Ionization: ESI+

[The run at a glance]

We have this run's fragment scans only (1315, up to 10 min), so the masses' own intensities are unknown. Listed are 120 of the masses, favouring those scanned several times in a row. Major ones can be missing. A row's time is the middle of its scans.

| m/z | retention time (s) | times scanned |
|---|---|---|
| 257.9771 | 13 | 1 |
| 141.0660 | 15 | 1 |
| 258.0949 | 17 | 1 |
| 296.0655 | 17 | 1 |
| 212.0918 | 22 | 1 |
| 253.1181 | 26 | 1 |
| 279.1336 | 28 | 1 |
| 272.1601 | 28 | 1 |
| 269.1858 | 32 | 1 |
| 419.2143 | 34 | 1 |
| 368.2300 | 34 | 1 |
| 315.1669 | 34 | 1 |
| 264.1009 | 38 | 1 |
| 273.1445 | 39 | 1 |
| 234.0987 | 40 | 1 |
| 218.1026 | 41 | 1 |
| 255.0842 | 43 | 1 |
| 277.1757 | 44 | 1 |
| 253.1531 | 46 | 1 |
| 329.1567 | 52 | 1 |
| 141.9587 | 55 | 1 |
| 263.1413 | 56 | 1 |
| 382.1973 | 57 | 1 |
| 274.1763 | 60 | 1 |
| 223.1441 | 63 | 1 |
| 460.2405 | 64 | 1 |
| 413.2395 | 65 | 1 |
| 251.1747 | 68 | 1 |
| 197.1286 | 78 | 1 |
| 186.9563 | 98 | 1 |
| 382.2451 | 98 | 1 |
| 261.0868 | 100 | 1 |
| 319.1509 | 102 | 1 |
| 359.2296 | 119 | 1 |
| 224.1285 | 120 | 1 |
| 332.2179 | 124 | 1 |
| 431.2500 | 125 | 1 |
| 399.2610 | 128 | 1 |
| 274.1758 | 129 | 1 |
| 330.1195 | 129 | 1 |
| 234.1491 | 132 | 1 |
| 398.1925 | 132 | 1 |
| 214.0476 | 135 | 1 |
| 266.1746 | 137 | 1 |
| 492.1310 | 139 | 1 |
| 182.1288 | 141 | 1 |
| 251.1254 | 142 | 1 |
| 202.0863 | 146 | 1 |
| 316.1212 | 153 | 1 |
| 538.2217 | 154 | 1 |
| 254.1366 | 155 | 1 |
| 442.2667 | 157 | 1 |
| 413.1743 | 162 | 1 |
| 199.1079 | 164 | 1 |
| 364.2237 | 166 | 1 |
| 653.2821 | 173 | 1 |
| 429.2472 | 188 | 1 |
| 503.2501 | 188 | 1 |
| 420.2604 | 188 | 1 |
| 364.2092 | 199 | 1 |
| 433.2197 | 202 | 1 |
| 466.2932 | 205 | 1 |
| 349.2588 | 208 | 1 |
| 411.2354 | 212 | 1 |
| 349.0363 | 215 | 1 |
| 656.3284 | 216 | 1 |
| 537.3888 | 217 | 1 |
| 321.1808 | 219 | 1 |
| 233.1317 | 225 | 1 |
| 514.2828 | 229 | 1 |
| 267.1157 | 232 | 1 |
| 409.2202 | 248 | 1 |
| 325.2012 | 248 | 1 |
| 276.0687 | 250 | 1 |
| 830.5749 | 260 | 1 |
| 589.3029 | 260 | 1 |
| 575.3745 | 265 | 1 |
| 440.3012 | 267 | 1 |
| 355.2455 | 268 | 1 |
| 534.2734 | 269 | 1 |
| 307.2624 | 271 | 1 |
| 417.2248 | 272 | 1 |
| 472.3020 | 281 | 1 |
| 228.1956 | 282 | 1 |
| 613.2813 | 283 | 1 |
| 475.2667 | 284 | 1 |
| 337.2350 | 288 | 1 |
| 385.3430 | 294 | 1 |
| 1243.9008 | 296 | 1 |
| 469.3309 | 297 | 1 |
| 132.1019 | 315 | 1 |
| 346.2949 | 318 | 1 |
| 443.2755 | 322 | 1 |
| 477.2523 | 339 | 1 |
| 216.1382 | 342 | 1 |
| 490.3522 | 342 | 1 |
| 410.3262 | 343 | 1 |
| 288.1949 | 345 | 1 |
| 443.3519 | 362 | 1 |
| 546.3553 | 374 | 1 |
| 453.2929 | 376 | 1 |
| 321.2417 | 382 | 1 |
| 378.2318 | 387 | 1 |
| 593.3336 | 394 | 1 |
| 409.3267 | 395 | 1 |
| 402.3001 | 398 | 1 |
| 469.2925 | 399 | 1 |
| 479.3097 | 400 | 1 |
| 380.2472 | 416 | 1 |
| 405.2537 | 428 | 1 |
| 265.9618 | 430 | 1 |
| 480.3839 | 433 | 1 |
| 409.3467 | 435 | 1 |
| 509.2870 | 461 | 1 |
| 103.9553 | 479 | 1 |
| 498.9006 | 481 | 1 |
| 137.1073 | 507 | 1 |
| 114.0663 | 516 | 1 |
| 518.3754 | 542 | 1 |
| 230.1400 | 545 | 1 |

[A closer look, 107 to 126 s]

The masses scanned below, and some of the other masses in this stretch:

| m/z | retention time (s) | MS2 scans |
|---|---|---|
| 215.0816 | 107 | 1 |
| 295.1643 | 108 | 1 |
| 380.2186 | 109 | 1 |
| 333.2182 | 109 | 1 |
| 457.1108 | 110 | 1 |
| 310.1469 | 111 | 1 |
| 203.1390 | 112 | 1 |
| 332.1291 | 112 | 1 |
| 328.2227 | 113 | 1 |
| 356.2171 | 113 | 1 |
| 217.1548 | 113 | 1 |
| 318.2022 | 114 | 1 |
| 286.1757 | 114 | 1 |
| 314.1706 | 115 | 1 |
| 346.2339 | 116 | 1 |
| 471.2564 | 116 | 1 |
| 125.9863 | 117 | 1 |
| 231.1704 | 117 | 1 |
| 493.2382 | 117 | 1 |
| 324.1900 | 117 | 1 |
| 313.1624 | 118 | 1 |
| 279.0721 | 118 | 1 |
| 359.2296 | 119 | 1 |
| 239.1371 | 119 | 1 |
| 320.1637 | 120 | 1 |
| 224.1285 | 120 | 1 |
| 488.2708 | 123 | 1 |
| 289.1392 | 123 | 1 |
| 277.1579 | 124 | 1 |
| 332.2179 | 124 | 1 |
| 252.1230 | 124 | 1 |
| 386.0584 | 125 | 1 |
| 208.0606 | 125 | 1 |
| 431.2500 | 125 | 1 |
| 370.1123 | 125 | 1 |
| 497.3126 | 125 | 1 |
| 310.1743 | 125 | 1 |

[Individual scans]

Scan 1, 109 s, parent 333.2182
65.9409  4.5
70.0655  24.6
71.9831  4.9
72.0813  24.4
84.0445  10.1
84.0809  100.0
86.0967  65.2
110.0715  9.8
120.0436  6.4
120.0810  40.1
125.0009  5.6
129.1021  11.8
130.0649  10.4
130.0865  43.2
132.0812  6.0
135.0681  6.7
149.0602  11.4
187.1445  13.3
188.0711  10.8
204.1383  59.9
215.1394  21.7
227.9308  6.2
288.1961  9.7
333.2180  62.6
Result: Small ions: 132.0812 C9H10N+, 130.0649 C9H8N+, 120.0810 C8H10N+, 86.0967 C5H12N+, 84.0809 C5H10N+, 84.0445 C4H6NO+, 72.0813 C4H10N+, 70.0655 C4H8N+. Tentative formulas, best first: C19H29N2O3+, score 0.27.

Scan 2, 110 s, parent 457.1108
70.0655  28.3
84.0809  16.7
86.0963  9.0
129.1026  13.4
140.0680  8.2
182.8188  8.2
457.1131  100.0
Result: [M+H]+ of C23H25BrN2O3; best candidate, uncertain: CCN1CCN(CCOc2ccc3c(=O)c(-c4ccc(Br)cc4)coc3c2)CC1.
Peaks: 70.0655 C4H8N+; 84.0809 C5H10N+; 86.0963 C5H12N+; 129.1026 C6H13N2O+; 457.1131 precursor
Candidates for C23H25BrN2O3 [M+H]+, with the chance of each: CCN1CCN(CCOc2ccc3c(=O)c(-c4ccc(Br)cc4)coc3c2)CC1 (0.61); something else (0.39)

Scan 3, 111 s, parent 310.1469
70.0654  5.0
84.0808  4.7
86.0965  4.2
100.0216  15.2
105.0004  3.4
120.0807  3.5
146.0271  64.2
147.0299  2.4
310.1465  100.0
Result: Ion C16H24NO3S+, likely [M+H]+ of C16H23NO3S; structure open. A better scan would help confirm this.
Peaks: 70.0654 C4H8N+; 84.0808 C5H10N+; 86.0965 C5H12N+; 100.0216 C4H6NS+; 105.0004 C3H5O2S+; 120.0807 C8H10N+; 146.0271 C5H8NO2S+; 310.1465 precursor

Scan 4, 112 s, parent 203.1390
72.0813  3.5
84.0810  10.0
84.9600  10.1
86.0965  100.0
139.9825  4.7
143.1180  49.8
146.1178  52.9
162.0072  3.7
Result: Tentatively methyl (2S)-2-[(2-aminoacetyl)amino]-4-methylpentanoate, COC(=O)C(CC(C)C)NC(=O)CN or a related isomer (C9H18N2O3, [M+H]+). Likely class: Carboxylic acids and derivatives.
Peaks: 84.0810 C5H10N+; 86.0965 C5H12N+; 143.1180 C7H15N2O+; 146.1178 C7H16NO2+

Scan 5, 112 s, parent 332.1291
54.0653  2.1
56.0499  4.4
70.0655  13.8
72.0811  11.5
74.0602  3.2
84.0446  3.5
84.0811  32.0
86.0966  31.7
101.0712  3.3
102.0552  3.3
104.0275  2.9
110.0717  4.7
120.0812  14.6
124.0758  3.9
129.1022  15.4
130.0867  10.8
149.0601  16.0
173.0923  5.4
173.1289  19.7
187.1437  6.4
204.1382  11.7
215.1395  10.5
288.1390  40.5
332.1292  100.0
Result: Comes out with scan 3, and the two masses fit one molecule, C16H23NO3S, as [M+H]+ there and [M+Na]+ here. That would make the ion C16H23NNaO3S+.
Peaks: 56.0499 C3H6N+; 70.0655 C4H8N+; 72.0811 C4H10N+; 74.0602 C3H8NO+; 84.0446 C4H6NO+; 84.0811 C5H10N+; 86.0966 C5H12N+; 102.0552 C4H8NO2+; 120.0812 C8H10N+; 124.0758 C7H10NO+; 130.0867 C6H12NO2+; 149.0601 C9H9O2+; 204.1382 C13H18NO+; 215.1395 C13H20NaO+; 288.1390 C15H23NNaOS+; 332.1292 precursor

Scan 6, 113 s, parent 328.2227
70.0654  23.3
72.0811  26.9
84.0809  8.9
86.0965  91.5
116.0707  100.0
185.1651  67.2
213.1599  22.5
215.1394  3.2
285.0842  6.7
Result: Ion C16H30N3O4+, likely [M+H]+ of C16H29N3O4; structure open. Likely class: Carboxylic acids and derivatives.
Peaks: 70.0654 C4H8N+; 72.0811 C4H10N+; 84.0809 C5H10N+; 86.0965 C5H12N+; 116.0707 C5H10NO2+; 185.1651 C10H21N2O+; 213.1599 C11H21N2O2+
Candidates for C16H29N3O4 [M+H]+, with the chance of each: Ile-Val-Pro, CCC(C)C(N)C(=O)NC(C(=O)N1CCCC1C(=O)O)C(C)C (0.10); Val-Ile-Pro, CCC(C)C(NC(=O)C(N)C(C)C)C(=O)N1CCCC1C(=O)O (0.08); Leu-Val-Pro, CC(C)CC(N)C(=O)NC(C(=O)N1CCCC1C(=O)O)C(C)C (0.06); Val-Leu-Pro, CC(C)CC(NC(=O)C(N)C(C)C)C(=O)N1CCCC1C(=O)O (0.04); something else (0.72)

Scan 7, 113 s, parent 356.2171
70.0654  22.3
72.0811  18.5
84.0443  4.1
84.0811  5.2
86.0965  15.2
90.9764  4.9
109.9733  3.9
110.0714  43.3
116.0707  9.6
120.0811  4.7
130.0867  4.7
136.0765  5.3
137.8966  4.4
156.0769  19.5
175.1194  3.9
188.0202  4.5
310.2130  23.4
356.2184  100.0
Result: Ion C17H30N3O5+, likely [M+H]+ of C17H29N3O5; structure open. Likely class: Carboxylic acids and derivatives. A better scan would help confirm this.
Peaks: 70.0654 C4H8N+; 72.0811 C4H10N+; 84.0443 C4H6NO+; 84.0811 C5H10N+; 86.0965 C5H12N+; 110.0714 C5H8N3+; 116.0707 C5H10NO2+; 120.0811 C8H10N+; 130.0867 C6H12NO2+; 136.0765 C8H10NO+; 156.0769 C6H10N3O2+; 310.2130 C16H28N3O3+; 356.2184 precursor

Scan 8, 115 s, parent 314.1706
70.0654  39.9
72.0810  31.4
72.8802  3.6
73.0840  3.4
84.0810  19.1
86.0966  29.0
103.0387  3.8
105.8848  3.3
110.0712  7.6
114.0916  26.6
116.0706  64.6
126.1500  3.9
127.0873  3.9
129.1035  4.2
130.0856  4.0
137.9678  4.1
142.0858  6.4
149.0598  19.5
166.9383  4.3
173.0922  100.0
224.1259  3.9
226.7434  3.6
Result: Ion C14H24N3O5+, likely [M+H]+ of C14H23N3O5; structure open. Likely class: Polypeptides.
Peaks: 70.0654 C4H8N+; 72.0810 C4H10N+; 84.0810 C5H10N+; 86.0966 C5H12N+; 110.0712 C5H8N3+; 114.0916 C6H12NO+; 116.0706 C5H10NO2+; 130.0856 C6H12NO2+; 142.0858 C7H12NO2+; 149.0598 C9H9O2+; 173.0922 C7H13N2O3+
Candidates for C14H23N3O5 [M+H]+, with the chance of each: CC(=O)NC(C(=O)NCC(=O)N1CCCC1C(=O)O)C(C)C (in silico) (0.17); something else (0.83)

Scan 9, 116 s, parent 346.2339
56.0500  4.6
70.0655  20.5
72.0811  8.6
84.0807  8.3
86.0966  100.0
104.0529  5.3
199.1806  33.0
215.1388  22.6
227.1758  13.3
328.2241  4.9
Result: Tentatively Leu-Leu-Thr, CC(C)CC(N)C(=O)NC(CC(C)C)C(=O)NC(C(=O)O)C(C)O or a related isomer (C16H31N3O5, [M+H]+). Likely class: Polypeptides.
Peaks: 56.0500 C3H6N+; 70.0655 C4H8N+; 72.0811 C4H10N+; 84.0807 C5H10N+; 86.0966 C5H12N+; 199.1806 C11H23N2O+; 215.1388 C10H19N2O3+; 227.1758 C12H23N2O2+; 328.2241 C16H30N3O4+

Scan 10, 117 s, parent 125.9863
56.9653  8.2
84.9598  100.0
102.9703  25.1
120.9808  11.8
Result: Probably not a sample metabolite as such: calcium adduct ion, CaC3H4NO2+.

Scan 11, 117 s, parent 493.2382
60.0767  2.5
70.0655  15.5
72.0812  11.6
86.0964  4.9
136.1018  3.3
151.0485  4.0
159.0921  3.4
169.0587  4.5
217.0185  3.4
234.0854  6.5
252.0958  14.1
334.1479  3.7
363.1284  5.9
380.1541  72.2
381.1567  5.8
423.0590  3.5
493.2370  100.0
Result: Ion C20H34N6NaO7+, likely [M+Na]+ of C20H34N6O7; structure open.
Peaks: 70.0655 C4H8N+; 72.0812 C4H10N+; 86.0964 C5H12N+; 151.0485 C5H8N2NaO2+; 159.0921 C10H11N2+; 169.0587 C5H10N2NaO3+; 234.0854 C9H13N3NaO3+; 252.0958 C9H15N3NaO4+; 334.1479 C13H21N5NaO4+; 363.1284 C14H20N4NaO6+; 380.1541 C14H23N5NaO6+; 493.2370 precursor
Candidates for C20H34N6O7 [M+Na]+, with the chance of each: CCC(C)C(NC(=O)C(CCC(N)=O)NC(=O)C1CCCN1C(=O)C(N)CC(N)=O)C(=O)O (in silico) (0.10); something else (0.90)

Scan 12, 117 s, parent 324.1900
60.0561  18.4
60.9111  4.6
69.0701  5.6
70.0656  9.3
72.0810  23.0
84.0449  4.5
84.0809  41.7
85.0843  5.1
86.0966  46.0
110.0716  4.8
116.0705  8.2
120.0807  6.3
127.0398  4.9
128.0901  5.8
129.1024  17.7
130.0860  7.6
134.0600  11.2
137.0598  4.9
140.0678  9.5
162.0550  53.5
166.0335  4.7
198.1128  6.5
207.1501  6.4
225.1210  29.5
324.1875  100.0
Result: Ion C14H27N3NaO4+, likely [M+Na]+ of C14H27N3O4; structure open. A better scan would help confirm this.
Peaks: 69.0701 C5H9+; 70.0656 C4H8N+; 72.0810 C4H10N+; 84.0449 C4H6NO+; 84.0809 C5H10N+; 86.0966 C5H12N+; 110.0716 C5H8N3+; 116.0705 C5H10NO2+; 120.0807 C8H10N+; 127.0398 C6H7O3+; 129.1024 C6H13N2O+; 130.0860 C6H12NO2+; 134.0600 C8H8NO+; 137.0598 C8H9O2+; 140.0678 C5H11NNaO2+; 162.0550 C9H8NO2+; 198.1128 C10H16NO3+; 207.1501 C12H19N2O+; 225.1210 C9H18N2NaO3+; 324.1875 precursor
Candidates for C14H27N3O4 [M+Na]+, with the chance of each: Leu-Ala-Val, CC(C)CC(N)C(=O)NC(C)C(=O)NC(C(=O)O)C(C)C (0.07); Ile-Ala-Val, CCC(C)C(N)C(=O)NC(C)C(=O)NC(C(=O)O)C(C)C (0.06); Ala-Leu-Val, CC(C)CC(NC(=O)C(C)N)C(=O)NC(C(=O)O)C(C)C (0.05); Ala-Ile-Val, CCC(C)C(NC(=O)C(C)N)C(=O)NC(C(=O)O)C(C)C (0.04); something else (0.78)

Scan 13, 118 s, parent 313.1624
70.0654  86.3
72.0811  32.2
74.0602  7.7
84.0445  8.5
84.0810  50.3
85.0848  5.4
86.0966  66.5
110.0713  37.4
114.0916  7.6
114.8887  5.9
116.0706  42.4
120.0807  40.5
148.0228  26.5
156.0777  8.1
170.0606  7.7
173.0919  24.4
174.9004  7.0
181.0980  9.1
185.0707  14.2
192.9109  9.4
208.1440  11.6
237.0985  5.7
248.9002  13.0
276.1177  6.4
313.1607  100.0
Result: Small ions: 120.0807 C8H10N+, 116.0706 C5H10NO2+, 86.0966 C5H12N+, 84.0810 C5H10N+, 84.0445 C4H6NO+, 74.0602 C3H8NO+, 72.0811 C4H10N+, 70.0654 C4H8N+.

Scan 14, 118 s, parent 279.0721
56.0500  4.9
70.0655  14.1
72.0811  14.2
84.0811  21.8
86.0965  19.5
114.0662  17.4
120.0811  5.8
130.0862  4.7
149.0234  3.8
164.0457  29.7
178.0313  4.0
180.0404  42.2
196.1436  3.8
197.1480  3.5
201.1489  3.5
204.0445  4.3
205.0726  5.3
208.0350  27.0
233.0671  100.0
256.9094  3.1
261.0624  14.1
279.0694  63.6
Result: Mass differences fit H2O to 261.0624, CH2O2 to 233.0671. Tentative formulas, best first: C11H11N4O5+, score 0.67. The first would be C11H10N4O5 as [M+H]+. Assuming C11H11N4O5+: fragment formulas: 261.0624 C11H9N4O4+, 233.0671 C10H9N4O3+, 208.0350 C8H6N3O4+, 205.0726 C9H9N4O2+, 180.0404 C7H6N3O3+, 164.0457 C7H6N3O2+, 120.0811 C8H10N+, 56.0500 C3H6N+.

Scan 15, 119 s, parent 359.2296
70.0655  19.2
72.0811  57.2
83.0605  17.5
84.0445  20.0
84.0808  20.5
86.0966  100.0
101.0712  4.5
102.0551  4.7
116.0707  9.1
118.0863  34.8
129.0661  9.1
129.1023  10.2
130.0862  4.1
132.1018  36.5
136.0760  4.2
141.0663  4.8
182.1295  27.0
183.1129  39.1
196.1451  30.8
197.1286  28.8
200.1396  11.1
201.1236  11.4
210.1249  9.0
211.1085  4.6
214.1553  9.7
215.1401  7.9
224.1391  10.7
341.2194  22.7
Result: Tentatively Gln-Val-Leu, CC(C)CC(NC(=O)C(NC(=O)C(N)CCC(N)=O)C(C)C)C(=O)O or a related isomer (C16H30N4O5, [M+H]+).
Peaks: 70.0655 C4H8N+; 72.0811 C4H10N+; 83.0605 C4H7N2+; 84.0445 C4H6NO+; 84.0808 C5H10N+; 86.0966 C5H12N+; 101.0712 C4H9N2O+; 102.0551 C4H8NO2+; 116.0707 C5H10NO2+; 118.0863 C5H12NO2+; 129.0661 C5H9N2O2+; 129.1023 C6H13N2O+; 130.0862 C6H12NO2+; 132.1018 C6H14NO2+; 136.0760 C8H10NO+; 141.0663 C6H9N2O2+; 182.1295 C9H16N3O+; 183.1129 C9H15N2O2+; 196.1451 C10H18N3O+; 197.1286 C10H17N2O2+; 200.1396 C9H18N3O2+; 201.1236 C9H17N2O3+; 211.1085 C10H15N2O3+; 214.1553 C10H20N3O2+; 215.1401 C10H19N2O3+; 224.1391 C11H18N3O2+; 341.2194 C16H29N4O4+
Candidates for C16H30N4O5 [M+H]+, with the chance of each: Gln-Val-Leu, CC(C)CC(NC(=O)C(NC(=O)C(N)CCC(N)=O)C(C)C)C(=O)O (0.33); Gln-Val-Ile, CCC(C)C(NC(=O)C(NC(=O)C(N)CCC(N)=O)C(C)C)C(=O)O (0.12); something else (0.55)

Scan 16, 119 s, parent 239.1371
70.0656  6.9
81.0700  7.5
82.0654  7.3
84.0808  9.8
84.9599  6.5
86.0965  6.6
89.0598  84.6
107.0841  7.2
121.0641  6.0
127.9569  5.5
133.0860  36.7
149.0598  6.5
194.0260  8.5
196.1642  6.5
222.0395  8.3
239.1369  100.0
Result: Small ions: 89.0598 C4H9O2+, 86.0965 C5H12N+, 84.0808 C5H10N+, 82.0654 C5H8N+, 81.0700 C6H9+, 70.0656 C4H8N+.

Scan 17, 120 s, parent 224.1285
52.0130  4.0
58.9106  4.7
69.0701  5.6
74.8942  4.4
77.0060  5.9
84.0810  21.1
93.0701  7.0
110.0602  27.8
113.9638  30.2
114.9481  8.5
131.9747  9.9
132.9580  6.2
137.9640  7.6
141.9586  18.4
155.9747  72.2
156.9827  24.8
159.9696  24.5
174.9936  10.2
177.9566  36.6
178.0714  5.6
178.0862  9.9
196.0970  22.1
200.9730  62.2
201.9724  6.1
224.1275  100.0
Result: Best ion formula, uncertain: C12H18NO3+. A better scan would help confirm this. Much of the strong signal is not assigned to this ion.

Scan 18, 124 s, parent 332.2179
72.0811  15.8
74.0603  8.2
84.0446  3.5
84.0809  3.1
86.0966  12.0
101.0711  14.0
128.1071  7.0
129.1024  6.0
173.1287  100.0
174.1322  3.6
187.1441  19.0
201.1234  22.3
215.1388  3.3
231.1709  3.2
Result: Ion C15H30N3O5+, likely [M+H]+ of C15H29N3O5; structure open. Likely class: Carboxylic acids and derivatives.
Peaks: 72.0811 C4H10N+; 74.0603 C3H8NO+; 86.0966 C5H12N+; 101.0711 C4H9N2O+; 128.1071 C7H14NO+; 129.1024 C6H13N2O+; 173.1287 C8H17N2O2+; 187.1441 C9H19N2O2+; 201.1234 C9H17N2O3+
Candidates for C15H29N3O5 [M+H]+, with the chance of each: Thr-Val-Ile, CCC(C)C(NC(=O)C(NC(=O)C(N)C(C)O)C(C)C)C(=O)O (0.19); Thr-Val-Leu, CC(C)CC(NC(=O)C(NC(=O)C(N)C(C)O)C(C)C)C(=O)O (0.17); something else (0.64)

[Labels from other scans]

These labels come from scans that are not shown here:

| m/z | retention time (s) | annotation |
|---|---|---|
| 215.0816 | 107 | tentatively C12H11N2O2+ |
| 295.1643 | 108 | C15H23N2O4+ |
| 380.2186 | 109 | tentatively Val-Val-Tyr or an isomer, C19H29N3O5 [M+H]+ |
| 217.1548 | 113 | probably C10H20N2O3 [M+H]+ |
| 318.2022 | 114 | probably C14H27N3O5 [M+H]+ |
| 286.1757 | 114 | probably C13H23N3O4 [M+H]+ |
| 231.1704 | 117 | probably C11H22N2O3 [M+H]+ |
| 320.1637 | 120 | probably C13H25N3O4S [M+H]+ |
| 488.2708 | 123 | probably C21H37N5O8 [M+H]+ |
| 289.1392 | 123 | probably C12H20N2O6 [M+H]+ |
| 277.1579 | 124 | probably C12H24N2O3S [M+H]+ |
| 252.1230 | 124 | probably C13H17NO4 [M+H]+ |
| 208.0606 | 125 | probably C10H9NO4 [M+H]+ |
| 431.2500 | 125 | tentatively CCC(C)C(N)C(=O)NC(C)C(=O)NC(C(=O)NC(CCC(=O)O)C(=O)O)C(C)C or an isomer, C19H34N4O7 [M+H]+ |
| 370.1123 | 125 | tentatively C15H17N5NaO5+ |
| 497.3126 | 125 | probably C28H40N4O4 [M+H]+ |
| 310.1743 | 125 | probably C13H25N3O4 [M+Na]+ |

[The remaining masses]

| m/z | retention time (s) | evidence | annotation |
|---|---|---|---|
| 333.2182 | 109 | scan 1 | unlabelled |
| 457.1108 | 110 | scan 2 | tentatively CCN1CCN(CCOc2ccc3c(=O)c(-c4ccc(Br)cc4)coc3c2)CC1, C23H25BrN2O3 [M+H]+ |
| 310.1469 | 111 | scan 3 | probably C16H23NO3S [M+H]+ |
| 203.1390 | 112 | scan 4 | tentatively methyl (2S)-2-[(2-aminoacetyl)amino]-4-methylpentanoate or an isomer, C9H18N2O3 [M+H]+ |
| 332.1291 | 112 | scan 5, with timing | probably [M+Na]+ of the molecule that gives 310.1469 (C16H23NO3S) |
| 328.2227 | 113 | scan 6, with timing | probably [M+H-H2O]+ of the molecule that gives 346.2339 (tentatively Leu-Leu-Thr or an isomer) |
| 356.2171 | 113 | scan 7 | probably C17H29N3O5 [M+H]+ |
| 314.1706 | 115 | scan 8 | probably C14H23N3O5 [M+H]+ |
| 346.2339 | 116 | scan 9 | tentatively Leu-Leu-Thr or an isomer, C16H31N3O5 [M+H]+ |
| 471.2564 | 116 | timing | probably [M+H]+ of the molecule that gives 493.2382 (C20H34N6O7) |
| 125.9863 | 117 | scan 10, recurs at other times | probably a calcium adduct ion (perhaps background, or a peak's tail) |
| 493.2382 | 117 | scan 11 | probably C20H34N6O7 [M+Na]+ |
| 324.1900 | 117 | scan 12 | probably C14H27N3O4 [M+Na]+ |
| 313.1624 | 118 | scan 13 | unlabelled |
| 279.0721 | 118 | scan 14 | unlabelled |
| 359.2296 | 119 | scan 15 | tentatively Gln-Val-Leu or an isomer, C16H30N4O5 [M+H]+ |
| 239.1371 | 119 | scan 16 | unlabelled |
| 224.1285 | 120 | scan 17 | tentatively C12H18NO3+ (the spectrum may be mixed) |
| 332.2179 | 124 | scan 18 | probably C15H29N3O5 [M+H]+ |
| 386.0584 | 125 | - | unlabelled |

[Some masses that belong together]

- At 111 s, 2 masses probably come from one molecule, C16H23NO3S: 310.1469 [M+H]+ and 332.1291 [M+Na]+.
- At 116 s, 2 masses probably come from one molecule, tentatively Leu-Leu-Thr or an isomer (C16H31N3O5): 346.2339 [M+H]+ and 328.2227 [M+H-H2O]+.
- At 117 s, 2 masses probably come from one molecule, C20H34N6O7: 493.2382 [M+Na]+ and 471.2564 [M+H]+.